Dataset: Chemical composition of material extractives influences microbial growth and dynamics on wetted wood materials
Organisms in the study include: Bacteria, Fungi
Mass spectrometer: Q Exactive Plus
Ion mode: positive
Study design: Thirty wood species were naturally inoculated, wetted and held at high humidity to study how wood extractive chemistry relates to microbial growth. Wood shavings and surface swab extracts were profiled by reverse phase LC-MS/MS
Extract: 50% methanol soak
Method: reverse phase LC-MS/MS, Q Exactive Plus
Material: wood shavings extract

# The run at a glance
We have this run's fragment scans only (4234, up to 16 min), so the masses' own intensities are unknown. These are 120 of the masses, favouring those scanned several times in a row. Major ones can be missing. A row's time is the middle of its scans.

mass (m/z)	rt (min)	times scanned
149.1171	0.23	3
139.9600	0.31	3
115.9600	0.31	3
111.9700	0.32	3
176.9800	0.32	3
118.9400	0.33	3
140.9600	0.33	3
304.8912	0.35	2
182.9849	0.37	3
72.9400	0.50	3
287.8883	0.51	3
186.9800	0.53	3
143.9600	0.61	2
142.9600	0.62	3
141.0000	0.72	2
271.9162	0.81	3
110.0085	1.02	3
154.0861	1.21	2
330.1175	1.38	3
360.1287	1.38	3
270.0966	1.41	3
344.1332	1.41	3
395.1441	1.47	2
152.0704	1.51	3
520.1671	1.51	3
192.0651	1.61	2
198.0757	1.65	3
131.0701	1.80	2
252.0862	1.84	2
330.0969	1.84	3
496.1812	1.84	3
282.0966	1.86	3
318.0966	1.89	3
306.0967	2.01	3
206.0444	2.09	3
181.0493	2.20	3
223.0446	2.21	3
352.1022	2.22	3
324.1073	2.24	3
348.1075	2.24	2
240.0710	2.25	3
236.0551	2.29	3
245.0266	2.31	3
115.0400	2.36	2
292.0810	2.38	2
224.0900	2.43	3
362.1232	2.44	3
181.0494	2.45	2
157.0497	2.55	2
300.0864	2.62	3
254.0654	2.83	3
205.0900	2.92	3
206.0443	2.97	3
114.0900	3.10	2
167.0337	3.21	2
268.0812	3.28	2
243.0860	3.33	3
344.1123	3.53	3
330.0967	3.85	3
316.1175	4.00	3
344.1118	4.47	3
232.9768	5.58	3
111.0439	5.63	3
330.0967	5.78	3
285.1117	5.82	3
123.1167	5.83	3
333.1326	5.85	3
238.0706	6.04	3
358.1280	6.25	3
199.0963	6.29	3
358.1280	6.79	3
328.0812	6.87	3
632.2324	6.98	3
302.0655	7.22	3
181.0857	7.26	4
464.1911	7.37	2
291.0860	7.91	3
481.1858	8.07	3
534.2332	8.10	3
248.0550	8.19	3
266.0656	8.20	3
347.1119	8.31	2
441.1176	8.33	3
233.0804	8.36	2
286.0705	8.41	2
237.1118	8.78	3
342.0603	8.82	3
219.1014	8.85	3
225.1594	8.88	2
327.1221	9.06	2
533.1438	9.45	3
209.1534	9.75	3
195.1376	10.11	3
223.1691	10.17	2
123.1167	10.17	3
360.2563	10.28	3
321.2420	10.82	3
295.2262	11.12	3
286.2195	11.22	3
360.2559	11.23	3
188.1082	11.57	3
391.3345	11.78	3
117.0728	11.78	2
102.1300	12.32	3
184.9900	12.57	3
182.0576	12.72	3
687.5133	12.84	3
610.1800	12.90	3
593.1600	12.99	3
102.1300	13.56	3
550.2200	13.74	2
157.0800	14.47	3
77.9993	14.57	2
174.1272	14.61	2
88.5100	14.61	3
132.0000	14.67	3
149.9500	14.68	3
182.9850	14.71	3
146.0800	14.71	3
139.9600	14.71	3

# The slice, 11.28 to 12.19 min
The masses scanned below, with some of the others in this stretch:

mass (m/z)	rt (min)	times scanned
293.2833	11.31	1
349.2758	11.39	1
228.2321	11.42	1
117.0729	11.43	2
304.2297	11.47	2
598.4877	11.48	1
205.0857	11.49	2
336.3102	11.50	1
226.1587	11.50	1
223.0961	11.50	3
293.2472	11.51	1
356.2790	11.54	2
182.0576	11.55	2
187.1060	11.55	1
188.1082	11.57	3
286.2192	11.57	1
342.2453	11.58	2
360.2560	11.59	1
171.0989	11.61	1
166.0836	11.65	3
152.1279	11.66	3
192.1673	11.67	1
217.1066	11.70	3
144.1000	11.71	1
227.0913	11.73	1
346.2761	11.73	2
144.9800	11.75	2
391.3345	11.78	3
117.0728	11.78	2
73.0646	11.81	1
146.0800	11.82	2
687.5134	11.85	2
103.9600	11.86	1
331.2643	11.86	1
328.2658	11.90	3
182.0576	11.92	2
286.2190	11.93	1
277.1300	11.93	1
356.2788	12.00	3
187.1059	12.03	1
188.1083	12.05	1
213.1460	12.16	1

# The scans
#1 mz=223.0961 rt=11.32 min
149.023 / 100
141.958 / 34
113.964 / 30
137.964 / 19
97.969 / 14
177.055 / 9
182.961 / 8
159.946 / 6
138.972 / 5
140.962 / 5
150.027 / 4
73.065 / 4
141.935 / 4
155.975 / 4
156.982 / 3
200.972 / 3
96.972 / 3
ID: [M+H]+ of C12H14O4; best candidate, uncertain: Diethyl phthalate, CCOC(=O)c1ccccc1C(=O)OCC. Estimated probability 0.58. Likely class: Benzene and substituted derivatives.
Peak assignments:
m/z 73.065 C4H9O+
m/z 149.023 C8H5O3+ loss of C4H10O
m/z 177.055 C10H9O3+ loss of C2H6O
Candidates for C12H14O4 [M+H]+, with the chance of each:
Diethyl phthalate, CCOC(=O)c1ccccc1C(=O)OCC 58%
none of these 42%

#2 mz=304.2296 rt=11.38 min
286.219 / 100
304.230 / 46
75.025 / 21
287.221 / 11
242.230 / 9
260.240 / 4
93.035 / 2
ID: Neutral losses: H2O to 286.219. Formula candidates: C16H34NO2S+, score 0.27. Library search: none.

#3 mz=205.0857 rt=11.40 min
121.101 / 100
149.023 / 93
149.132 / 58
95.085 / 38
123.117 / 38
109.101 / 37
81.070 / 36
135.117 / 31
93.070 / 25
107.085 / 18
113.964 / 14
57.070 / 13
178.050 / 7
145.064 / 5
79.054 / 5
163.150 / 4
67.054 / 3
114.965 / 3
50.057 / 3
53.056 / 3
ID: [M+H-H2O]+ of C12H14O4; best candidate, uncertain: Monobutyl phthalate, CCCCOC(=O)c1ccccc1C(=O)O. Estimated probability 0.54. Likely class: Benzene and substituted derivatives.
Peak assignments:
m/z 57.070 C4H9+
m/z 79.054 C6H7+
m/z 81.070 C6H9+
m/z 93.070 C7H9+
m/z 107.085 C8H11+ loss of C4H2O3
m/z 121.101 C9H13+ loss of C3O3
m/z 145.064 C10H9O+ loss of C2H4O2
m/z 149.023 C8H5O3+ loss of C4H8
Candidates for C12H14O4 [M+H-H2O]+, with the chance of each:
Monobutyl phthalate, CCCCOC(=O)c1ccccc1C(=O)O 54%
none of these 46%

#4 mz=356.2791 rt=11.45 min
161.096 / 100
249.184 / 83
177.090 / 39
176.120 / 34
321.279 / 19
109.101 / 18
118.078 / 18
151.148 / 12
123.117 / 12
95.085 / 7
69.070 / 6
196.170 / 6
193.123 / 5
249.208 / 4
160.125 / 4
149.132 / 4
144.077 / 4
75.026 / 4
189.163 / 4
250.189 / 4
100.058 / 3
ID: [M+NH4]+ of C20H34O4; best candidate, uncertain: 1,4-bis(2-tert-butylperoxypropan-2-yl)benzene, CC(C)(C)OOC(C)(C)c1ccc(C(C)(C)OOC(C)(C)C)cc1. Estimated probability 0.54.
Peak assignments:
m/z 69.070 C5H9+
m/z 95.085 C7H11+
m/z 109.101 C8H13+
m/z 118.078 C9H10+•
m/z 123.117 C9H15+
m/z 149.132 C11H17+
m/z 151.148 C11H19+
m/z 161.096 C11H13O+
m/z 176.120 C12H16O+•
m/z 177.090 C11H13O2+
m/z 193.123 C12H17O2+
m/z 196.170 C12H22NO+
Candidates for C20H34O4 [M+NH4]+, with the chance of each:
1,4-bis(2-tert-butylperoxypropan-2-yl)benzene, CC(C)(C)OOC(C)(C)c1ccc(C(C)(C)OOC(C)(C)C)cc1 54%
none of these 46%

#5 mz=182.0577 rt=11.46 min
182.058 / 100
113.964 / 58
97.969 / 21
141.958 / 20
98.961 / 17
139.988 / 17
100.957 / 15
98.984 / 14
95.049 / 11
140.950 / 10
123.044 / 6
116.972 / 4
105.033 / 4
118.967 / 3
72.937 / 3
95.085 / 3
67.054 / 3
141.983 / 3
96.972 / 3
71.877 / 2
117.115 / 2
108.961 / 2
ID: Reads as inorganic or metal-containing ion. Estimated probability 0.80.

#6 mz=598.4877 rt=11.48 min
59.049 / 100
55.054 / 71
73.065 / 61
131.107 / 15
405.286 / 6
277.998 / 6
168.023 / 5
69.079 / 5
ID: Fragments with one fitting formula: 59.049 C3H7O+, 55.054 C4H7+. Formula: undetermined. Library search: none.

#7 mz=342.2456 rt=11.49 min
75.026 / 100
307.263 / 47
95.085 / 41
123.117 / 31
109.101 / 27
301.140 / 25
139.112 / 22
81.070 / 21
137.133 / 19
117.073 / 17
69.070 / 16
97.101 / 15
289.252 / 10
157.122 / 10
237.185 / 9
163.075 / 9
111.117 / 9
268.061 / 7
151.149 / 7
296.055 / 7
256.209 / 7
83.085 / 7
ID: Ion formula probably C19H36NO2S+. A better scan would help confirm this. Estimated probability 0.82.
Peak assignments:
m/z 69.070 C5H9+
m/z 75.026 C3H7S+
m/z 81.070 C6H9+
m/z 83.085 C6H11+
m/z 95.085 C7H11+
m/z 97.101 C7H13+
m/z 109.101 C8H13+
m/z 111.117 C8H15+
m/z 117.073 C6H13S+
m/z 123.117 C9H15+
m/z 137.133 C10H17+
m/z 139.112 C9H15O+
m/z 151.149 C11H19+
m/z 157.122 C9H17O2+
m/z 163.075 C10H11O2+
m/z 237.185 C15H25O2+
m/z 256.209 C15H30NS+ loss of C4H6O2

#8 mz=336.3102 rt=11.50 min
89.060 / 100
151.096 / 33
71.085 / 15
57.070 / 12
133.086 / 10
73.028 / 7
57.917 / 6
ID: [M+NH4]+ of C18H38O4; probably Triethylene Glycol Monododecyl Ether, CCCCCCCCCCCCOCCOCCOCCO or a near isomer. Estimated probability 0.76. Likely class: Organooxygen compounds.
Peak assignments:
m/z 57.070 C4H9+
m/z 71.085 C5H11+
m/z 73.028 C3H5O2+
m/z 151.096 C6H15O4+

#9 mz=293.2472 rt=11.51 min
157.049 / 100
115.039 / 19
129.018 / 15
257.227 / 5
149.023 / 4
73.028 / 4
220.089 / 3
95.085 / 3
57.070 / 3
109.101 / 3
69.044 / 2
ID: Ion formula C19H33O2+; adduct and structure open. A better scan would help confirm this. Some main peaks are unassigned, so the spectrum may be mixed.

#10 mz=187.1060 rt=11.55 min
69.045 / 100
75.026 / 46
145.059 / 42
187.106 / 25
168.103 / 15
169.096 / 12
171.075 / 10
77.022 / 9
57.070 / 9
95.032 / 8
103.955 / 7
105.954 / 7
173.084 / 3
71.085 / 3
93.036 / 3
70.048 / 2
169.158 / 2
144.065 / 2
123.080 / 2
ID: Neutral losses: H2O to 169.096, C3H6 to 145.059. Fragments with one fitting formula: 69.045 C3H5N2+, 57.070 C4H9+. Formula: undetermined. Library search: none.

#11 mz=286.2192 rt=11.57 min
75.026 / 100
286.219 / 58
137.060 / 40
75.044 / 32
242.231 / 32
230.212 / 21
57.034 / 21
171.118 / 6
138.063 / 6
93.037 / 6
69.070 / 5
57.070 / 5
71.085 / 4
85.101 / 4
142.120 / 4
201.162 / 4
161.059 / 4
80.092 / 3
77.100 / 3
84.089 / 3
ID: Fragments with one fitting formula: 171.118 C13H15+, 75.044 C3H7O2+, 69.070 C5H9+, 57.034 C3H5O+. Formula: undetermined. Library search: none.

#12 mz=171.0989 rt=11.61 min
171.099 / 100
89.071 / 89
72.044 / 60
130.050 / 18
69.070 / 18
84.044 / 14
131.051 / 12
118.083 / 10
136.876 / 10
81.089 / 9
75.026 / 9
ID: Formula: undetermined. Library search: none.

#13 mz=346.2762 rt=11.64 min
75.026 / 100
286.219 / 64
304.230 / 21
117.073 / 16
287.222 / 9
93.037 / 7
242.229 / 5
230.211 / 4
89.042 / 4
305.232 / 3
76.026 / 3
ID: Neutral losses: C3H6 to 304.230. Formula candidates: C19H40NO2S+, score 0.13. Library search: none.

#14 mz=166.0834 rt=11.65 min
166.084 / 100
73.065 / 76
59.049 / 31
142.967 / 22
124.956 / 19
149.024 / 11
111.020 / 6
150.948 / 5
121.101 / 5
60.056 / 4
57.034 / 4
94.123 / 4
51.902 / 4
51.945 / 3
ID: Fragments with one fitting formula: 59.049 C3H7O+, 57.034 C3H5O+. Formula: undetermined. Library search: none.

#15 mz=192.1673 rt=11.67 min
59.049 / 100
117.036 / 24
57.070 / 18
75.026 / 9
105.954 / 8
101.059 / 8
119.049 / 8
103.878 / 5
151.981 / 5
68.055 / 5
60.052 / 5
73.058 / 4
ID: Likely formula C10H22O3 ([M+H]+, ion C10H23O3+). Estimated probability 0.90. Likely class: Organooxygen compounds. The selected precursor is its M+1 isotope peak.

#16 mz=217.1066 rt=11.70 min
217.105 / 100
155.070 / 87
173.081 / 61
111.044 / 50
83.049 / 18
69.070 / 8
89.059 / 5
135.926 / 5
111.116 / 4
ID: Formula candidates: C10H17O5+, score 0.88. The first would be C10H16O5 as [M+H]+. If C10H17O5+: assigned product ions: 173.081 C8H13O4+, 155.070 C8H11O3+, 111.116 C8H15+, 111.044 C6H7O2+, 89.059 C4H9O2+, 83.049 C5H7O+, 69.070 C5H9+. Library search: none.

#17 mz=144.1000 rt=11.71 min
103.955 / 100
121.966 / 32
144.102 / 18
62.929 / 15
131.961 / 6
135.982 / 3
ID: Reads as inorganic or metal-containing ion. Estimated probability 0.80.

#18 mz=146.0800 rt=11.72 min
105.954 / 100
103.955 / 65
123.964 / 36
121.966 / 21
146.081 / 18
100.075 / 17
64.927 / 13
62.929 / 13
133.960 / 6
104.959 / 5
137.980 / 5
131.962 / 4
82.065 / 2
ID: Ion formula probably C6H12NO3+. Some main peaks are unassigned, so the spectrum may be mixed.

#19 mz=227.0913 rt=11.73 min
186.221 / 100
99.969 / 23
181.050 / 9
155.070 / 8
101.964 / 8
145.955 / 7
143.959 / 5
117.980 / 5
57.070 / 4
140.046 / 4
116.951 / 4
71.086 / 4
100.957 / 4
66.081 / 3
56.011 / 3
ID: Likely formula C11H14O5 ([M+H]+, ion C11H15O5+). Some main peaks are unassigned, so the spectrum may be mixed.

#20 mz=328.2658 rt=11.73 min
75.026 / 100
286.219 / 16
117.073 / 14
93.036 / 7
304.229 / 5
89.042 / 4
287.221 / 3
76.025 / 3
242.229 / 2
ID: Neutral losses: C3H6 to 286.219. Formula candidates: C19H38NOS+, score 0.19. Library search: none.

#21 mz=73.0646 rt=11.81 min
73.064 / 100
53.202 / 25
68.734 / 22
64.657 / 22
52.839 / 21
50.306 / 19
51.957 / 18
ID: Ion formula probably C4H9O+. A better scan would help confirm this.

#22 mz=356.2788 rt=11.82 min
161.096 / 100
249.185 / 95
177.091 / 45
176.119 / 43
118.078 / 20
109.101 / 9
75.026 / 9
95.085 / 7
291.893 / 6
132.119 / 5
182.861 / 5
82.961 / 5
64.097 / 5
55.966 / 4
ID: [M+NH4]+ of C20H34O4; best candidate, uncertain: 1,4-bis(2-tert-butylperoxypropan-2-yl)benzene, CC(C)(C)OOC(C)(C)c1ccc(C(C)(C)OOC(C)(C)C)cc1. Estimated probability 0.55.
Peak assignments:
m/z 95.085 C7H11+
m/z 109.101 C8H13+
m/z 118.078 C9H10+•
m/z 161.096 C11H13O+
m/z 176.119 C12H16O+•
m/z 177.091 C11H13O2+
Candidates for C20H34O4 [M+NH4]+, with the chance of each:
1,4-bis(2-tert-butylperoxypropan-2-yl)benzene, CC(C)(C)OOC(C)(C)c1ccc(C(C)(C)OOC(C)(C)C)cc1 55%
none of these 45%

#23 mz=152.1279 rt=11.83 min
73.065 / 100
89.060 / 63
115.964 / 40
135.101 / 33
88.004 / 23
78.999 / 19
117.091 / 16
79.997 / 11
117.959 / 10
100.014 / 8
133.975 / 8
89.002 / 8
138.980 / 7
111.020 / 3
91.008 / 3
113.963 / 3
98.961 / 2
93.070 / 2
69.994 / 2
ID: [M+NH4]+ of C6H14O3; best candidate, uncertain: 2-(2-Ethoxyethoxy)ethanol, CCOCCOCCO. Estimated probability 0.58. Likely class: Organooxygen compounds.
Peak assignments:
m/z 73.065 C4H9O+
m/z 89.060 C4H9O2+
m/z 117.091 C6H13O2+ loss of H2O + NH3
m/z 135.101 C6H15O3+ loss of NH3
Candidates for C6H14O3 [M+NH4]+, with the chance of each:
2-(2-Ethoxyethoxy)ethanol, CCOCCOCCO 58%
none of these 42%

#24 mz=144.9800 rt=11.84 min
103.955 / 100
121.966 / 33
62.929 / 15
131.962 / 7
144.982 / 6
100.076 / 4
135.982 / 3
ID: Reads as inorganic or metal-containing ion. Estimated probability 0.80.

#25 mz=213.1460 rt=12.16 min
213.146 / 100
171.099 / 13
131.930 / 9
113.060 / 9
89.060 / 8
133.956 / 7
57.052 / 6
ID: Ion formula C10H22NaO3+; adduct and structure open. Another ion of the same compound would help confirm this.

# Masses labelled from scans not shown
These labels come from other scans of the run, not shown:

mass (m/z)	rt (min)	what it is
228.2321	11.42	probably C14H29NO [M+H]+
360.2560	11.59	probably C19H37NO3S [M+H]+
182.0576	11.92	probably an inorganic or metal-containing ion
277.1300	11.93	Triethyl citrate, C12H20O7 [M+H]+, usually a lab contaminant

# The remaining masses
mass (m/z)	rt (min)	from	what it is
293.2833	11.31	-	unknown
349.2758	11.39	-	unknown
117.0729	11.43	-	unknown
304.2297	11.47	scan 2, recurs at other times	unknown (perhaps background, or a peak's tail)
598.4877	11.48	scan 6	unknown
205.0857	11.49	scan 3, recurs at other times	tentatively Monobutyl phthalate, C12H14O4 [M+H-H2O]+, usually a lab contaminant (perhaps background, or a peak's tail)
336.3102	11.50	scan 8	likely Triethylene Glycol Monododecyl Ether or an isomer, C18H38O4 [M+NH4]+, usually a lab contaminant
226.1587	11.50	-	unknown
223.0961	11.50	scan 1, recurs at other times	tentatively Diethyl phthalate, C12H14O4 [M+H]+, usually a lab contaminant (perhaps background, or a peak's tail)
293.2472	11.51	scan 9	probably C19H33O2+ (the spectrum may be mixed)
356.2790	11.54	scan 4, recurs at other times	tentatively 1,4-bis(2-tert-butylperoxypropan-2-yl)benzene, C20H34O4 [M+NH4]+, usually a lab contaminant (perhaps background, or a peak's tail)
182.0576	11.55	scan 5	probably an inorganic or metal-containing ion
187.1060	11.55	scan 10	unknown
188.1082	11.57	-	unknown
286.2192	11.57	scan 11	unknown
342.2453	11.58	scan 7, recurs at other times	tentatively C19H36NO2S+ (perhaps background, or a peak's tail)
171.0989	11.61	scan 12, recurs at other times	unknown (perhaps background, or a peak's tail)
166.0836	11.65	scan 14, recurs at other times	unknown (perhaps background, or a peak's tail)
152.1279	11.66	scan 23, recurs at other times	tentatively 2-(2-Ethoxyethoxy)ethanol, C6H14O3 [M+NH4]+, usually a lab contaminant (perhaps background, or a peak's tail)
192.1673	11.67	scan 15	perhaps an isotope peak of C10H23O3+
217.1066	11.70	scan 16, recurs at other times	unknown (perhaps background, or a peak's tail)
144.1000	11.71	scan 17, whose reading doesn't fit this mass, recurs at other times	unknown (perhaps background, or a peak's tail)
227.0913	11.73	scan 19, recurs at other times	probably C11H14O5 [M+H]+ (the spectrum may be mixed) (perhaps background, or a peak's tail)
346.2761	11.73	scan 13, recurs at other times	unknown (perhaps background, or a peak's tail)
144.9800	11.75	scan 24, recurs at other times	probably an inorganic or metal-containing ion (perhaps background, or a peak's tail)
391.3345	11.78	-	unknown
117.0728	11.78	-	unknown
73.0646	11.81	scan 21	tentatively C4H9O+
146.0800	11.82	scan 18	tentatively C6H12NO3+ (the spectrum may be mixed)
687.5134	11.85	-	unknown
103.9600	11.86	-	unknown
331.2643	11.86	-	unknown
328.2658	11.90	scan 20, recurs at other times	unknown (perhaps background, or a peak's tail)
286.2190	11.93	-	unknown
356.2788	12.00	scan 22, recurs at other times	tentatively 1,4-bis(2-tert-butylperoxypropan-2-yl)benzene, C20H34O4 [M+NH4]+, usually a lab contaminant (perhaps background, or a peak's tail)
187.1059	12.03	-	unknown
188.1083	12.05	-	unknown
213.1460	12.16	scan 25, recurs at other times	probably C10H22NaO3+ (perhaps background, or a peak's tail)